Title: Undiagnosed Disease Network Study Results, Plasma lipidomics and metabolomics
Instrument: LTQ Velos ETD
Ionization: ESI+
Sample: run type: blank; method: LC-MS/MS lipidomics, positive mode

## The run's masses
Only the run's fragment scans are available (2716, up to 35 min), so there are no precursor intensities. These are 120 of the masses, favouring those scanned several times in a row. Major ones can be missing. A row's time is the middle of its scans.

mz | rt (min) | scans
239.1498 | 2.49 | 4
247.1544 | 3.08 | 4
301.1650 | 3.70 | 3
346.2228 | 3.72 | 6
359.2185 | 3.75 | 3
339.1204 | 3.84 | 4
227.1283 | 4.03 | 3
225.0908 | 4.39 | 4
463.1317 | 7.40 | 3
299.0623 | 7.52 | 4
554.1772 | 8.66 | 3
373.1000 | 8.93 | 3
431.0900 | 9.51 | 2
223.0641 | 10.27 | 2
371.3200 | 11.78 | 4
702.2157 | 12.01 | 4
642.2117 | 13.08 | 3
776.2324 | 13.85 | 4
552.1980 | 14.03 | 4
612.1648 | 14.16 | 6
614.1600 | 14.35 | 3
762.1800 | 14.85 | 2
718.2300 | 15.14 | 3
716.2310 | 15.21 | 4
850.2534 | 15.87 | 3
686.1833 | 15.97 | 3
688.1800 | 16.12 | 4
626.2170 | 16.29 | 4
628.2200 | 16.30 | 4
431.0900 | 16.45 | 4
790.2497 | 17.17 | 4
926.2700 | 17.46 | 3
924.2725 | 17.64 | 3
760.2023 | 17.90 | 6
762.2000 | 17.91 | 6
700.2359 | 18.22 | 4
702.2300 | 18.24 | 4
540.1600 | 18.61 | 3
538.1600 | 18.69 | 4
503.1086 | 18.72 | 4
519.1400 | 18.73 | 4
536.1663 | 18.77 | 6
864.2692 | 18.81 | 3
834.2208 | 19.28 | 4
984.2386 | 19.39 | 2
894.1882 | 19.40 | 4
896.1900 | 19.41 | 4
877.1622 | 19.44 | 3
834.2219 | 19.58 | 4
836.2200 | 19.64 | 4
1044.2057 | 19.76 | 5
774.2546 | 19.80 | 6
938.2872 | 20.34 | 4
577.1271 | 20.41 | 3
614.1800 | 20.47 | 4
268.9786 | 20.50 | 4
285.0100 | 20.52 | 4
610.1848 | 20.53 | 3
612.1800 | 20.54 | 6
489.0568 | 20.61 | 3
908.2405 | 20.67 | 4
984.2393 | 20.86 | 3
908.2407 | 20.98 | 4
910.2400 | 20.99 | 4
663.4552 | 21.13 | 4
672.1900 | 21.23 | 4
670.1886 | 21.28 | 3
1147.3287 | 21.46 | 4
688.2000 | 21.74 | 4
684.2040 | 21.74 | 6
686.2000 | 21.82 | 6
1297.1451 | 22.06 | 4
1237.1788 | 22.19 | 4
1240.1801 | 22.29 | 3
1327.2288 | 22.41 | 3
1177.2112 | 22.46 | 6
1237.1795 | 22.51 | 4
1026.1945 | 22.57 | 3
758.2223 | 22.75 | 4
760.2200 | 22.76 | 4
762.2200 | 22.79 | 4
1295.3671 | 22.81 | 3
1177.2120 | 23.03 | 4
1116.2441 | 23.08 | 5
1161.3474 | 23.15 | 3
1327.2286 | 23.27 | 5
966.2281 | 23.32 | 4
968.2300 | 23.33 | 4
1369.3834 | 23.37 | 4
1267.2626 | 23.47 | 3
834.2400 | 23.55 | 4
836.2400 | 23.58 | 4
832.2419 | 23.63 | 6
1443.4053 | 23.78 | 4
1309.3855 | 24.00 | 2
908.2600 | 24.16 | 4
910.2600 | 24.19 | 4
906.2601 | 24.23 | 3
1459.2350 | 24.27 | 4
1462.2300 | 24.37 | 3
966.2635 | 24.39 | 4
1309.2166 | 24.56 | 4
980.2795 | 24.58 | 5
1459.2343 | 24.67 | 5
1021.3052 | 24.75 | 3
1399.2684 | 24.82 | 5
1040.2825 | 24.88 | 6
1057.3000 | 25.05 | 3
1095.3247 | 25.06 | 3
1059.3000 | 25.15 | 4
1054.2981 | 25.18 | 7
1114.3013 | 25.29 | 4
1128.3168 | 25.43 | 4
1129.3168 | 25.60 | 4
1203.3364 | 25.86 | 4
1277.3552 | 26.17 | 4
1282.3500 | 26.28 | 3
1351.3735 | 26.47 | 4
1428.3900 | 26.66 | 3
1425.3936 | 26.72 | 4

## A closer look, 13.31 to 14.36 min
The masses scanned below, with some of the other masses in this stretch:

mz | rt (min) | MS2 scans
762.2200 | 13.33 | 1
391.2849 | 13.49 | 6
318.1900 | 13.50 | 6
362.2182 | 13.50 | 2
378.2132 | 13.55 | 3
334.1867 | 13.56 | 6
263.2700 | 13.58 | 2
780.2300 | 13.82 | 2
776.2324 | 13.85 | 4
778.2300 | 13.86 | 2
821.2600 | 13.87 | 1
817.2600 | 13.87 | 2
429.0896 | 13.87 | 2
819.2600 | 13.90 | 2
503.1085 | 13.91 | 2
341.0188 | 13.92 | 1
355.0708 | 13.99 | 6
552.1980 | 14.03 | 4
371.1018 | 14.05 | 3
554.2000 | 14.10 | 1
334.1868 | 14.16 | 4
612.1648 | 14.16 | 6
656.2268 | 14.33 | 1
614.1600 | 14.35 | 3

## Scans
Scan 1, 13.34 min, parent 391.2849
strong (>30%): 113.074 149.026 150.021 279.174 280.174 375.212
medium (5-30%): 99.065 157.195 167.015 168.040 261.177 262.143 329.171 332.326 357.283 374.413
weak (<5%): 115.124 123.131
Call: Best ion formula, uncertain: C24H39O4+. Much of the strong signal is not assigned to this ion.

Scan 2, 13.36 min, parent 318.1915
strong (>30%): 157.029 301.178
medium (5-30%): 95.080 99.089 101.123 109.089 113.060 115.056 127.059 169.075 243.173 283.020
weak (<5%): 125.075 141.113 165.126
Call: The ion is C15H28NO6+. This scan alone may not settle the call. Much of the strong signal is not assigned to this ion.

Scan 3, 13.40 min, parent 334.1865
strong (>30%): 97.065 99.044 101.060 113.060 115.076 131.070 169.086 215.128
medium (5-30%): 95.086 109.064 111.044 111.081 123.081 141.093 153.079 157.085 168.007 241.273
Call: Best ion formula, uncertain: C15H28NO7+. This spectrum alone may not be enough to confirm it. (p = 0.80).
Peak formulas, by exact mass: 95.086 C7H11+; 97.065 C6H9O+; 99.044 C5H7O2+; 101.060 C5H9O2+; 109.064 C7H9O+; 111.044 C6H7O2+; 111.081 C7H11O+; 113.060 C6H9O2+; 115.076 C6H11O2+; 123.081 C8H11O+; 131.070 C6H11O3+; 153.079 C8H11NO2+•; 169.086 C9H13O3+; 215.128 C11H19O4+

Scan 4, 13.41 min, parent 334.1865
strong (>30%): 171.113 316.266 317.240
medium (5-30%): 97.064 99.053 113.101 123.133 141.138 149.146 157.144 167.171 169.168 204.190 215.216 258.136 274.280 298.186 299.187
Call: Fragments with one fitting formula: 171.113 C8H15N2O2+, 157.144 C7H17N4+.

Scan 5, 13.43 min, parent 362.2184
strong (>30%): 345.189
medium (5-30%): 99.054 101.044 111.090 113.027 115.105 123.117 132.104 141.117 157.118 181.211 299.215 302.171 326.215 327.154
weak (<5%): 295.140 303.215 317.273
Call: The ion is C17H32NO7+. This scan alone may not settle the call.

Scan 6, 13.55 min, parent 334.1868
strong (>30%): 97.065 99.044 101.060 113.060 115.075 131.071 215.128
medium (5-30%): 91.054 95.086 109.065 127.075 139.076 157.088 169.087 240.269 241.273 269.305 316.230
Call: Best ion formula, uncertain: C15H28NO7+. This spectrum alone may not be enough to confirm it. (p = 0.81).
Peak formulas, by exact mass: 91.054 C7H7+; 95.086 C7H11+; 97.065 C6H9O+; 99.044 C5H7O2+; 101.060 C5H9O2+; 109.065 C7H9O+; 113.060 C6H9O2+; 115.075 C6H11O2+; 127.075 C7H11O2+; 131.071 C6H11O3+; 139.076 C8H11O2+; 169.087 C9H13O3+; 215.128 C11H19O4+

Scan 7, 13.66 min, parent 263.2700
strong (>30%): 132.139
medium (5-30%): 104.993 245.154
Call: Best ion formula, uncertain: C14H35N2O2+. (p = 0.74).
Peak formulas, by exact mass: 132.139 C7H18NO+

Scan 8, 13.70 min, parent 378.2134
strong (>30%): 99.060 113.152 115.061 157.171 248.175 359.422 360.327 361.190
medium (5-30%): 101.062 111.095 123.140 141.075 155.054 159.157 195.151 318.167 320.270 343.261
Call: Best ion formula, uncertain: C17H32NO8+. This scan alone may not settle the call.

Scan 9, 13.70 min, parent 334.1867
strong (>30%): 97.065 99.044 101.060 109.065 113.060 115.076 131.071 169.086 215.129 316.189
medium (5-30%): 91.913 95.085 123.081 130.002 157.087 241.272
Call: Best ion formula, uncertain: C15H28NO7+. This spectrum alone may not be enough to confirm it. (p = 0.81).
Peak formulas, by exact mass: 95.085 C7H11+; 97.065 C6H9O+; 99.044 C5H7O2+; 101.060 C5H9O2+; 109.065 C7H9O+; 113.060 C6H9O2+; 115.076 C6H11O2+; 123.081 C8H11O+; 131.071 C6H11O3+; 157.087 C8H13O3+; 169.086 C9H13O3+; 215.129 C11H19O4+

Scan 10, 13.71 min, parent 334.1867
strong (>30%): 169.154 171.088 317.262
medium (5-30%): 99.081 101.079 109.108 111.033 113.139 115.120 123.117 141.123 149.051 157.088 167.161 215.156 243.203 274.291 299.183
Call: Fragments with one fitting formula: 171.088 C6H11N4O2+, 123.117 C9H15+, 99.081 C6H11O+.

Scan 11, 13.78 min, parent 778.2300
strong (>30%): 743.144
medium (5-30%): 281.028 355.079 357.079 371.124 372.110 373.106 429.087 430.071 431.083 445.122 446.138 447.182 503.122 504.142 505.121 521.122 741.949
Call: Likely siloxane background ion. This scan alone may not settle the call. (p = 0.93)

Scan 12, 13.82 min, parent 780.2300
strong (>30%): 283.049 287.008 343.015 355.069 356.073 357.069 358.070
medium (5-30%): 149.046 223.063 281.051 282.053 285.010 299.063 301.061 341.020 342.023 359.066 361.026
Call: Fragments with one fitting formula: 149.046 C6H5N4O+.

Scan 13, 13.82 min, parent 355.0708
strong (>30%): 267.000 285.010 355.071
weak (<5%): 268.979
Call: Likely siloxane background ion. (p = 0.95)

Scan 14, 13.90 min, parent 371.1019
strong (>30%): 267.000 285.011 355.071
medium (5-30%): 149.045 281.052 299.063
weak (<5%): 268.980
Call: Likely siloxane background ion. This scan alone may not settle the call. (p = 0.93)

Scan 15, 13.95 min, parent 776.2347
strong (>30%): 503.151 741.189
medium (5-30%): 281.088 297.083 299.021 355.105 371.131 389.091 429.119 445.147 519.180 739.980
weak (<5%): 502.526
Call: Likely siloxane background ion. This scan alone may not settle the call. (p = 0.93)

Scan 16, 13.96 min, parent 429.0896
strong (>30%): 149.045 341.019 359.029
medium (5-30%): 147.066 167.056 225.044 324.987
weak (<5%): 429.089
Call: Likely siloxane background ion. (p = 0.95)

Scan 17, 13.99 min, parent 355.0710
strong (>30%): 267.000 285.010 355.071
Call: Likely siloxane background ion. (p = 0.95)

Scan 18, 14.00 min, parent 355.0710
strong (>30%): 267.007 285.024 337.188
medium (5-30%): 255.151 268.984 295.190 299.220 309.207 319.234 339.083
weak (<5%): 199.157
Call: Likely siloxane background ion. This scan alone may not settle the call. (p = 0.93)

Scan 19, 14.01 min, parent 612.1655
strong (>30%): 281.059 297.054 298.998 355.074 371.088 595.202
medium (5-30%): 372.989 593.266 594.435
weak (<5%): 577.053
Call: Likely siloxane background ion. This scan alone may not settle the call. (p = 0.93)

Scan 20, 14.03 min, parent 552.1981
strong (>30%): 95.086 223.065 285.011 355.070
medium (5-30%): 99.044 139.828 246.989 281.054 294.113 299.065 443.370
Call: Fragments with one fitting formula: 99.044 C5H7O2+, 95.086 C7H11+.

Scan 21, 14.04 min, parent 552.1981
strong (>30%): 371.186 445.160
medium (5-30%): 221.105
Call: Likely siloxane background ion. This scan alone may not settle the call. (p = 0.93)

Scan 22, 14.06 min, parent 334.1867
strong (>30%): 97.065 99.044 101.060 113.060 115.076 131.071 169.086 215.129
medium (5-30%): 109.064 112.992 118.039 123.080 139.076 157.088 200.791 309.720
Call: Best ion formula, uncertain: C15H28NO7+. This spectrum alone may not be enough to confirm it. (p = 0.80).
Peak formulas, by exact mass: 97.065 C6H9O+; 99.044 C5H7O2+; 101.060 C5H9O2+; 113.060 C6H9O2+; 115.076 C6H11O2+; 123.080 C8H11O+; 131.071 C6H11O3+; 139.076 C8H11O2+; 169.086 C9H13O3+; 215.129 C11H19O4+

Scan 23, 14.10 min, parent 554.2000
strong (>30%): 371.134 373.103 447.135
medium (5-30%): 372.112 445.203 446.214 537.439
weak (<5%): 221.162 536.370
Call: Ranked ion formulas (unconfirmed): C25H36N3O7S2+ 0.11.

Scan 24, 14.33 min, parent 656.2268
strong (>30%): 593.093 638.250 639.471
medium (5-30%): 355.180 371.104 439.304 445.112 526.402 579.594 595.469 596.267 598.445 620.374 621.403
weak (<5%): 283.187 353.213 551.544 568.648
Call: Likely siloxane background ion. This scan alone may not settle the call. (p = 0.93)

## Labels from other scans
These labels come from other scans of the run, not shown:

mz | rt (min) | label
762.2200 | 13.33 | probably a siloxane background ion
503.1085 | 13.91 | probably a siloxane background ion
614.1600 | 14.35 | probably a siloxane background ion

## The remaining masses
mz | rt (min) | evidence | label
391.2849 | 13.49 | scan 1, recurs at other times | tentatively C24H39O4+ (the spectrum may be mixed) (perhaps background, or a peak's tail)
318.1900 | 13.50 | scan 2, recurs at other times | probably C15H28NO6+ (the spectrum may be mixed) (perhaps background, or a peak's tail)
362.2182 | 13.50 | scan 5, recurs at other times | probably C17H32NO7+ (perhaps background, or a peak's tail)
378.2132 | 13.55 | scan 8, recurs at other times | tentatively C17H32NO8+ (perhaps background, or a peak's tail)
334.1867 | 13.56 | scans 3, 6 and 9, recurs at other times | tentatively C15H28NO7+ (perhaps background, or a peak's tail)
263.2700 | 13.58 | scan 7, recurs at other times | tentatively C14H35N2O2+ (perhaps background, or a peak's tail)
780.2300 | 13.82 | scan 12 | unlabelled
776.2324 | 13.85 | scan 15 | probably a siloxane background ion
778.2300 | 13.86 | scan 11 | probably a siloxane background ion
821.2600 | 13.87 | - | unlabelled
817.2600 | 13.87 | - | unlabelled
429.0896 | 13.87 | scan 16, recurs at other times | probably a siloxane background ion (perhaps background, or a peak's tail)
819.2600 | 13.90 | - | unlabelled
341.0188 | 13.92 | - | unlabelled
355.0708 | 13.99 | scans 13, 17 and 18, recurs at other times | probably a siloxane background ion (perhaps background, or a peak's tail)
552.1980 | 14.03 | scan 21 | probably a siloxane background ion
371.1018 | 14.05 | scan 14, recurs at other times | probably a siloxane background ion (perhaps background, or a peak's tail)
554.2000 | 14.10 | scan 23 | unlabelled
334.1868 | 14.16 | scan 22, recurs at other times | tentatively C15H28NO7+ (perhaps background, or a peak's tail)
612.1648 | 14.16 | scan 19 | probably a siloxane background ion
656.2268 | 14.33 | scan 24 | probably a siloxane background ion